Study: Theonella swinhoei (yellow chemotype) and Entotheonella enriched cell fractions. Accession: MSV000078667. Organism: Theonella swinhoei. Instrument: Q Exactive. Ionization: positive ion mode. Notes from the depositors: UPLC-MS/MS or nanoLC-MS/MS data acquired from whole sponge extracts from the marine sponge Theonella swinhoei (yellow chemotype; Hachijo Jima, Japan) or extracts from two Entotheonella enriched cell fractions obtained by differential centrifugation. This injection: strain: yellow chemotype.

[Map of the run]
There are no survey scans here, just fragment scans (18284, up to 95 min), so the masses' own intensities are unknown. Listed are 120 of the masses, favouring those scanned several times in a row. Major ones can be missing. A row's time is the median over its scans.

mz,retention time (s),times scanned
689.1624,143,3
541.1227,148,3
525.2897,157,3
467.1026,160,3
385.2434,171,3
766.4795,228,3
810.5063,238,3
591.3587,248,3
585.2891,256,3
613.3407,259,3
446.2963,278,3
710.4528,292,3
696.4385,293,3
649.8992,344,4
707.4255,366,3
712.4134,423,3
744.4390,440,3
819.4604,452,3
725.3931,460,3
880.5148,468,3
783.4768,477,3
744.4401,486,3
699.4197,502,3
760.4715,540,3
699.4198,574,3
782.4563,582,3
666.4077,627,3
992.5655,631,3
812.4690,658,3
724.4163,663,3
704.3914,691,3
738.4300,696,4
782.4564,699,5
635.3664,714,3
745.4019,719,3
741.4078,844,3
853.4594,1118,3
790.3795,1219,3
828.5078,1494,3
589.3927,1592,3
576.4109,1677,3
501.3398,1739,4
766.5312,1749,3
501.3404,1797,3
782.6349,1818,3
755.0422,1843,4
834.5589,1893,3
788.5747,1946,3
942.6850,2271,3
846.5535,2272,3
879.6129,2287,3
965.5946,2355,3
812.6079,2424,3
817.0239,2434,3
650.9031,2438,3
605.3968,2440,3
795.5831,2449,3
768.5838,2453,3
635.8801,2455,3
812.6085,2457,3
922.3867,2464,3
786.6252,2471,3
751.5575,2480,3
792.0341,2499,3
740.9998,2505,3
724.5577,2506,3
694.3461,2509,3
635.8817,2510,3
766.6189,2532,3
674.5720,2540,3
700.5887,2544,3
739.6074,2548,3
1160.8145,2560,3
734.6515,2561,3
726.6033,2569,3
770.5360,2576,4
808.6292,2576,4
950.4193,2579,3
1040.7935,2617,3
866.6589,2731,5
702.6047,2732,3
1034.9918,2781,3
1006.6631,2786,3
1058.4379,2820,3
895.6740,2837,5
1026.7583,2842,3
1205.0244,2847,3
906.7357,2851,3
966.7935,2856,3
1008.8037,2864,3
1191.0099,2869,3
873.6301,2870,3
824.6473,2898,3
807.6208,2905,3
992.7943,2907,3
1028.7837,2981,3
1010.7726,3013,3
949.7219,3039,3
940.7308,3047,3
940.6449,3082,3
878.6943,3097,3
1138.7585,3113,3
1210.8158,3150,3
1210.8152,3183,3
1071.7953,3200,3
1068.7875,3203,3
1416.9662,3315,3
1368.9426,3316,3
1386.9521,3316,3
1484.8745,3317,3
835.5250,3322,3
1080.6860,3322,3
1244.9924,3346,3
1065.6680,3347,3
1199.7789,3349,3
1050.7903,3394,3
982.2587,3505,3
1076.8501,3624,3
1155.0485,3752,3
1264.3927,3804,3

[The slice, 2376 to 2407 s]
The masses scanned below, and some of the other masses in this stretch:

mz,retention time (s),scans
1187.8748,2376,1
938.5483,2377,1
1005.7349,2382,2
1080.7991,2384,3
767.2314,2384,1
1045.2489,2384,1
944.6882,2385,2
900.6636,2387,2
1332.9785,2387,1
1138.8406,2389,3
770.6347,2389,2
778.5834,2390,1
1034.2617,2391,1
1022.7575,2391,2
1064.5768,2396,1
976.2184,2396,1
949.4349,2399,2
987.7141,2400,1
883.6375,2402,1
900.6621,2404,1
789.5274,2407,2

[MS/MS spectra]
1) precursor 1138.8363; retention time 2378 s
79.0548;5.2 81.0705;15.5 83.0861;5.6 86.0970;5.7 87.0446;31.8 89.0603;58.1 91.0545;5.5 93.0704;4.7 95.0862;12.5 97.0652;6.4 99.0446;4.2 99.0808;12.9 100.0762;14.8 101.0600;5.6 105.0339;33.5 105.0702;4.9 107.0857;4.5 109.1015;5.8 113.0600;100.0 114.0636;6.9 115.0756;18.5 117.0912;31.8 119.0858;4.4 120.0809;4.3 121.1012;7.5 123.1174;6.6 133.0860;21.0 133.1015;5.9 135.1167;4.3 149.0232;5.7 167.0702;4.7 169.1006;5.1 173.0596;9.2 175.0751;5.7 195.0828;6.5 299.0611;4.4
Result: Fragments with one fitting formula: 95.0862 C7H11+, 89.0603 C4H9O2+, 87.0446 C4H7O2+, 86.0970 C5H12N+, 83.0861 C6H11+, 81.0705 C6H9+, 79.0548 C6H7+. Possible markers: 89.0603 (polyethylene glycol unit).

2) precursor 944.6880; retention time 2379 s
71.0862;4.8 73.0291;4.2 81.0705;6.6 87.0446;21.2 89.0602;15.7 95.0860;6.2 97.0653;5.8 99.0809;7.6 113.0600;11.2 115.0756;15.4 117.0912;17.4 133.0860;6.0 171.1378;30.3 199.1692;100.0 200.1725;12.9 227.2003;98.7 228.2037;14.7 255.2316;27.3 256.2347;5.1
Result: C48H98NO16+; most likely C48H94O16 as [M+NH4]+. No structure assigned.
Peak assignments: 71.0862 = C5H11+; 73.0291 = C3H5O2+; 81.0705 = C6H9+; 87.0446 = C4H7O2+; 89.0602 = C4H9O2+; 95.0860 = C7H11+; 97.0653 = C6H9O+; 99.0809 = C6H11O+; 113.0600 = C6H9O2+; 115.0756 = C6H11O2+; 117.0912 = C6H13O2+; 171.1378 = C10H19O2+; 199.1692 = C12H23O2+; 227.2003 = C14H27O2+; 255.2316 = C16H31O2+
Ranked candidates for C48H94O16 [M+NH4]+: 0.11 CCCCCCCCCCCCCC(=O)OCCOCCOCCOCCOCCOCCOCCOCCOCCOCCOCCOCCOCCOC(=O)CCCCCCC (in silico); 0.10 CCCCCCCCCCCC(=O)OCCOCCOCCOCCOCCOCCOCCOCCOCCOCCOCCOCCOCCOC(=O)CCCCCCCCC (in silico); 0.79 none of these

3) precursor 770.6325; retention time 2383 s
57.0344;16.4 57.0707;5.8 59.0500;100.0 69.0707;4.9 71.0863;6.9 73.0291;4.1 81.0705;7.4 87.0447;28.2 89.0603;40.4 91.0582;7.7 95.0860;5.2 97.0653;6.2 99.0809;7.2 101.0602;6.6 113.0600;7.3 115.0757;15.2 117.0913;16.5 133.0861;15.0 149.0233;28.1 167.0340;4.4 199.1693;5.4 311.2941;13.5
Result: Fragments with one fitting formula: 89.0603 C4H9O2+, 87.0447 C4H7O2+, 81.0705 C6H9+, 71.0863 C5H11+, 59.0500 C3H7O+, 57.0707 C4H9+, 57.0344 C3H5O+. Possible markers: 89.0603 (polyethylene glycol unit).

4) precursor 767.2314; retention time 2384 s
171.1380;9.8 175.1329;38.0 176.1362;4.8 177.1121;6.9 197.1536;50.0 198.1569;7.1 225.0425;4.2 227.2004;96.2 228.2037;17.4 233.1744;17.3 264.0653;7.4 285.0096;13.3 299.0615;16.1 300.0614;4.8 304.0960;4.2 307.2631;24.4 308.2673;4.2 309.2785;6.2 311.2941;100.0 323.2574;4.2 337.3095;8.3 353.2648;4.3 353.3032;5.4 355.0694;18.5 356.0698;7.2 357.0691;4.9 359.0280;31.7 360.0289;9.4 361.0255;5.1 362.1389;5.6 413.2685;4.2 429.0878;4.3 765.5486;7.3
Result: Best ion formula, uncertain: C40H40NaO14+.
Peak assignments: 171.1380 = C10H19O2+; 175.1329 = C9H19O3+; 177.1121 = C8H17O4+; 225.0425 = C10H9O6+; 227.2004 = C14H27O2+; 233.1744 = C12H25O4+; 355.0694 = C15H15O10+; 359.0280 = C13H11O12+; 429.0878 = C21H17O10+

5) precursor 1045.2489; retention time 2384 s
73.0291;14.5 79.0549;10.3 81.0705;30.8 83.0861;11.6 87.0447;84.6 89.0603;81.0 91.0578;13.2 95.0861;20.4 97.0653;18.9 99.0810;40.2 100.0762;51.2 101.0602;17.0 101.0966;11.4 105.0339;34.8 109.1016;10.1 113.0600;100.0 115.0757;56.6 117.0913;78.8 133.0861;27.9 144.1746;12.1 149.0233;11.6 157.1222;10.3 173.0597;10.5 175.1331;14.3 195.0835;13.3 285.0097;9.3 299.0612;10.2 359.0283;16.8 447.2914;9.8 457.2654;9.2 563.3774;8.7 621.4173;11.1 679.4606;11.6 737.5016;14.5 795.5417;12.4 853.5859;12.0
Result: Fragments with one fitting formula: 144.1746 C9H22N+, 89.0603 C4H9O2+, 87.0447 C4H7O2+, 83.0861 C6H11+, 81.0705 C6H9+, 79.0549 C6H7+, 73.0291 C3H5O2+. Possible markers: 89.0603 (polyethylene glycol unit).

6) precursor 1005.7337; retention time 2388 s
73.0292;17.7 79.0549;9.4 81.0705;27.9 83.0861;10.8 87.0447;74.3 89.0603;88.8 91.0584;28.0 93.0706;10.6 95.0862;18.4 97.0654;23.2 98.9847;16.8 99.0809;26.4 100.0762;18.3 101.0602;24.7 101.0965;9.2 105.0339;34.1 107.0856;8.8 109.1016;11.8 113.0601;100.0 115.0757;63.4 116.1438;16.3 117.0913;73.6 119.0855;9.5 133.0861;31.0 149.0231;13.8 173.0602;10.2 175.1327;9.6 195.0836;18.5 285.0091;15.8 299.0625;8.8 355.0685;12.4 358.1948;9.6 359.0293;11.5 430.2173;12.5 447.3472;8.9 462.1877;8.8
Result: Fragments with one fitting formula: 116.1438 C7H18N+, 93.0706 C7H9+, 89.0603 C4H9O2+, 87.0447 C4H7O2+, 83.0861 C6H11+, 81.0705 C6H9+, 79.0549 C6H7+, 73.0292 C3H5O2+. Possible markers: 89.0603 (polyethylene glycol unit).

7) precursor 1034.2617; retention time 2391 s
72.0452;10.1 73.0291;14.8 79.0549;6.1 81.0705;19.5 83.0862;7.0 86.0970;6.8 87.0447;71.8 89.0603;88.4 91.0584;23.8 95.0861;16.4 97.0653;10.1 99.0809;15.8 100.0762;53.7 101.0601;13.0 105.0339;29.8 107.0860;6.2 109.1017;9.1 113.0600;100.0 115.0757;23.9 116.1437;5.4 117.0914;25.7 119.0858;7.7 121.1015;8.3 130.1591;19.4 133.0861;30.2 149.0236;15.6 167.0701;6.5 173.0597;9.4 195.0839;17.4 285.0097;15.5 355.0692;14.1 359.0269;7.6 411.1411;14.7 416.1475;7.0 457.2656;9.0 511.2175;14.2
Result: Fragments with one fitting formula: 130.1591 C8H20N+, 116.1437 C7H18N+, 89.0603 C4H9O2+, 87.0447 C4H7O2+, 86.0970 C5H12N+, 83.0862 C6H11+, 81.0705 C6H9+, 79.0549 C6H7+, 73.0291 C3H5O2+, 72.0452 C3H6NO+. Possible markers: 89.0603 (polyethylene glycol unit).

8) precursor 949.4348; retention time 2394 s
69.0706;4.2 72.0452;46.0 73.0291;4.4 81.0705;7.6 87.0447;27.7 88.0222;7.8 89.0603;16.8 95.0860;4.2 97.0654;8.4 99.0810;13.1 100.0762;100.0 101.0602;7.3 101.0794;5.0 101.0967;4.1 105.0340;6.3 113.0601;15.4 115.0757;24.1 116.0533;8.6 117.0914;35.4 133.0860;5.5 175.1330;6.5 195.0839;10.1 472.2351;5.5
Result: Fragments with one fitting formula: 89.0603 C4H9O2+, 87.0447 C4H7O2+, 81.0705 C6H9+, 72.0452 C3H6NO+. Possible markers: 89.0603 (polyethylene glycol unit).

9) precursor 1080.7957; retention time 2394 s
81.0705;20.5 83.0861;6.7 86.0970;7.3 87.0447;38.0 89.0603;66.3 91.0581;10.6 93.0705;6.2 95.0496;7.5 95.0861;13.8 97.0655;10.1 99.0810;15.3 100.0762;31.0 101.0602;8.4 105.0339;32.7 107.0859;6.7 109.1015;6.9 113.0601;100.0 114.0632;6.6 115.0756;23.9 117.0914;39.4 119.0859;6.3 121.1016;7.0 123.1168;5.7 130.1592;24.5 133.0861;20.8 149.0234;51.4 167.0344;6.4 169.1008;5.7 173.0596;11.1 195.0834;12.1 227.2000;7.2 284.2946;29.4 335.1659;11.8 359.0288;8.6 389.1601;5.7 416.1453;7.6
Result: Fragments with one fitting formula: 130.1592 C8H20N+, 89.0603 C4H9O2+, 87.0447 C4H7O2+, 86.0970 C5H12N+, 83.0861 C6H11+, 81.0705 C6H9+. Possible markers: 89.0603 (polyethylene glycol unit).

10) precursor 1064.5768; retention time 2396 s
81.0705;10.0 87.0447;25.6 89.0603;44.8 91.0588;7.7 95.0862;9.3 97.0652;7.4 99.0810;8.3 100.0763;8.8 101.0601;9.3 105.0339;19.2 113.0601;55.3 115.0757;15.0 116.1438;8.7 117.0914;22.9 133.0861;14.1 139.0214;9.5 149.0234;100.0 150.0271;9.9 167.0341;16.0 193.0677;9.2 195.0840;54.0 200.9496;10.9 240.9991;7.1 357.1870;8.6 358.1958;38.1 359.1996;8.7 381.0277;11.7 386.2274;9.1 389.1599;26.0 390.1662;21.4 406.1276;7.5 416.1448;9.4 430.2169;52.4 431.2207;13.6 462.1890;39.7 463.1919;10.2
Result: Fragments with one fitting formula: 116.1438 C7H18N+, 89.0603 C4H9O2+, 87.0447 C4H7O2+, 81.0705 C6H9+. Possible markers: 89.0603 (polyethylene glycol unit).

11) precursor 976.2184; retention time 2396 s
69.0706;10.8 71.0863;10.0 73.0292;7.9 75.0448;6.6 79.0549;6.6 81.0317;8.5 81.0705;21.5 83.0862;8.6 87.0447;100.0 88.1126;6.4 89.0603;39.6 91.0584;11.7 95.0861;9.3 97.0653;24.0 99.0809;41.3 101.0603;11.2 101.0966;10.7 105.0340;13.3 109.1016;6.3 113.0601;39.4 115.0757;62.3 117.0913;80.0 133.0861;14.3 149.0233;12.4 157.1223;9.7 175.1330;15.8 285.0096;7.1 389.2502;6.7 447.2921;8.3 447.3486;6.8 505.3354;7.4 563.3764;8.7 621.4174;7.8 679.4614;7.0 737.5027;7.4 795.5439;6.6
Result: Fragments with one fitting formula: 89.0603 C4H9O2+, 88.1126 C5H14N+, 87.0447 C4H7O2+, 83.0862 C6H11+, 81.0705 C6H9+, 79.0549 C6H7+, 75.0448 C3H7O2+, 73.0292 C3H5O2+, 71.0863 C5H11+, 69.0706 C5H9+. Possible markers: 89.0603 (polyethylene glycol unit).

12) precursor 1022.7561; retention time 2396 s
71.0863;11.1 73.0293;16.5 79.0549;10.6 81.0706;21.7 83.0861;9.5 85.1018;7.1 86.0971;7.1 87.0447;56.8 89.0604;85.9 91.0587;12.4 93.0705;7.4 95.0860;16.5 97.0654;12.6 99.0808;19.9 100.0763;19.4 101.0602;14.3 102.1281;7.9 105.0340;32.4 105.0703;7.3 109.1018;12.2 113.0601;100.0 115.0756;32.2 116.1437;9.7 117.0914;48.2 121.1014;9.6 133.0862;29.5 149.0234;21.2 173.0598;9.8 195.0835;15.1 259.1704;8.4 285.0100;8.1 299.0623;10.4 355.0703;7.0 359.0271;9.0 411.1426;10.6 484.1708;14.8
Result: Best ion formula, uncertain: C51H108NO18+. The call may need more than this one scan.
Peak assignments: 71.0863 = C5H11+; 73.0293 = C3H5O2+; 79.0549 = C6H7+; 81.0706 = C6H9+; 83.0861 = C6H11+; 85.1018 = C6H13+; 87.0447 = C4H7O2+; 89.0604 = C4H9O2+; 93.0705 = C7H9+; 95.0860 = C7H11+; 97.0654 = C6H9O+; 99.0808 = C6H11O+; 101.0602 = C5H9O2+; 105.0340 = C7H5O+; 105.0703 = C8H9+; 109.1018 = C8H13+; 113.0601 = C6H9O2+; 115.0756 = C6H11O2+; 117.0914 = C6H13O2+; 121.1014 = C9H13+; 259.1704 = C17H23O2+; 285.0100 = C7H9O12+

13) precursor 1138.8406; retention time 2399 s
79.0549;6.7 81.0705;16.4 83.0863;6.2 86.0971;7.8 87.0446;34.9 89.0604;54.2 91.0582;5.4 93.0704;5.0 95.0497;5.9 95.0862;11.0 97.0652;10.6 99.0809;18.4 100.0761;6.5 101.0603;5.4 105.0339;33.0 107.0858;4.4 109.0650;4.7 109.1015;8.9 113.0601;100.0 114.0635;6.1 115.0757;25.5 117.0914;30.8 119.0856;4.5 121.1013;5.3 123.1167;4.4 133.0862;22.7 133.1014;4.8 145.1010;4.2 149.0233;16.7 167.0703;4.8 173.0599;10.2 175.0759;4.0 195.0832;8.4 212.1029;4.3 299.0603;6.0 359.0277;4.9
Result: Fragments with one fitting formula: 95.0862 C7H11+, 89.0604 C4H9O2+, 87.0446 C4H7O2+, 86.0971 C5H12N+, 83.0863 C6H11+, 81.0705 C6H9+, 79.0549 C6H7+. Possible markers: 89.0604 (polyethylene glycol unit).

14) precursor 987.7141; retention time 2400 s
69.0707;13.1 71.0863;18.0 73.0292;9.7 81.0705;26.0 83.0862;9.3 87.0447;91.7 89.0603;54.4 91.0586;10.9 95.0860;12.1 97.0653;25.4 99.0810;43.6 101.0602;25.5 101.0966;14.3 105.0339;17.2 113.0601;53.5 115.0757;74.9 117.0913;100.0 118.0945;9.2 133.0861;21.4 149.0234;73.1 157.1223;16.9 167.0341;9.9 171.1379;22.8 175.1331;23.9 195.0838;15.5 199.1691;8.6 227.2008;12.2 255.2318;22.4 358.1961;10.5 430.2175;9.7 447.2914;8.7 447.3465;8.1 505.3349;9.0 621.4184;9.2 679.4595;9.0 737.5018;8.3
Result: Fragments with one fitting formula: 89.0603 C4H9O2+, 87.0447 C4H7O2+, 83.0862 C6H11+, 81.0705 C6H9+, 73.0292 C3H5O2+, 71.0863 C5H11+, 69.0707 C5H9+. Possible markers: 89.0603 (polyethylene glycol unit).

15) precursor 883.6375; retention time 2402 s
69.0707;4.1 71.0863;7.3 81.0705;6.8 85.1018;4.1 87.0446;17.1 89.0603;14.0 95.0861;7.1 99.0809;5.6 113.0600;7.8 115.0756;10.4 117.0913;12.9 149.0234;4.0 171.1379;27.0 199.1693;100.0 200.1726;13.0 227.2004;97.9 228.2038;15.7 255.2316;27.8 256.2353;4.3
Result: Best ion formula, uncertain: C46H91O15+. Another ion of the same compound would help confirm this.
Peak assignments: 69.0707 = C5H9+; 71.0863 = C5H11+; 81.0705 = C6H9+; 85.1018 = C6H13+; 87.0446 = C4H7O2+; 89.0603 = C4H9O2+; 95.0861 = C7H11+; 99.0809 = C6H11O+; 113.0600 = C6H9O2+; 115.0756 = C6H11O2+; 117.0913 = C6H13O2+; 171.1379 = C10H19O2+; 199.1693 = C12H23O2+; 227.2004 = C14H27O2+; 255.2316 = C16H31O2+

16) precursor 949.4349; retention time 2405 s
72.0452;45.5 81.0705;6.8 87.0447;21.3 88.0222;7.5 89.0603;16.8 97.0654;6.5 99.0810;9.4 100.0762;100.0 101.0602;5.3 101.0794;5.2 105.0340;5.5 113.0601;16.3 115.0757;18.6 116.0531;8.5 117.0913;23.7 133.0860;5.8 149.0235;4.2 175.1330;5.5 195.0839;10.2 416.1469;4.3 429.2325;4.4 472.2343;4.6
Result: Fragments with one fitting formula: 89.0603 C4H9O2+, 87.0447 C4H7O2+, 81.0705 C6H9+, 72.0452 C3H6NO+. Possible markers: 89.0603 (polyethylene glycol unit).

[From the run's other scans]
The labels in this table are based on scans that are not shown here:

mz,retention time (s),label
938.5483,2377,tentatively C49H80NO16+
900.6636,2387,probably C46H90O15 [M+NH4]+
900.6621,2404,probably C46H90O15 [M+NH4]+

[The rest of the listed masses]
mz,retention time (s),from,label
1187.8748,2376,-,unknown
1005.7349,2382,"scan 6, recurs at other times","unknown (perhaps background, or a peak's tail)"
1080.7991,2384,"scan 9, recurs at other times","unknown (perhaps background, or a peak's tail)"
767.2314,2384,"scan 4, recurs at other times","tentatively C40H40NaO14+ (perhaps background, or a peak's tail)"
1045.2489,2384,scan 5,unknown
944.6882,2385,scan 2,probably C48H94O16 [M+NH4]+
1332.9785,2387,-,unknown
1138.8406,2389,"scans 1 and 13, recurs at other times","unknown (perhaps background, or a peak's tail)"
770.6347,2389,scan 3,unknown
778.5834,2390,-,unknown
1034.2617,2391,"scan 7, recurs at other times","unknown (perhaps background, or a peak's tail)"
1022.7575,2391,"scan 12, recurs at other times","tentatively C51H108NO18+ (perhaps background, or a peak's tail)"
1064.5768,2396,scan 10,unknown
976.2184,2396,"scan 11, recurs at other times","unknown (perhaps background, or a peak's tail)"
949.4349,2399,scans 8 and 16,unknown
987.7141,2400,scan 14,unknown
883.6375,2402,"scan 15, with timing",probably [M+H]+ of the molecule that gives 900.6621 (C46H90O15)
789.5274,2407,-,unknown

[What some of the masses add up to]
- At 2404 s, 2 masses probably come from one molecule, C46H90O15: 900.6621 [M+NH4]+ and 883.6375 [M+H]+.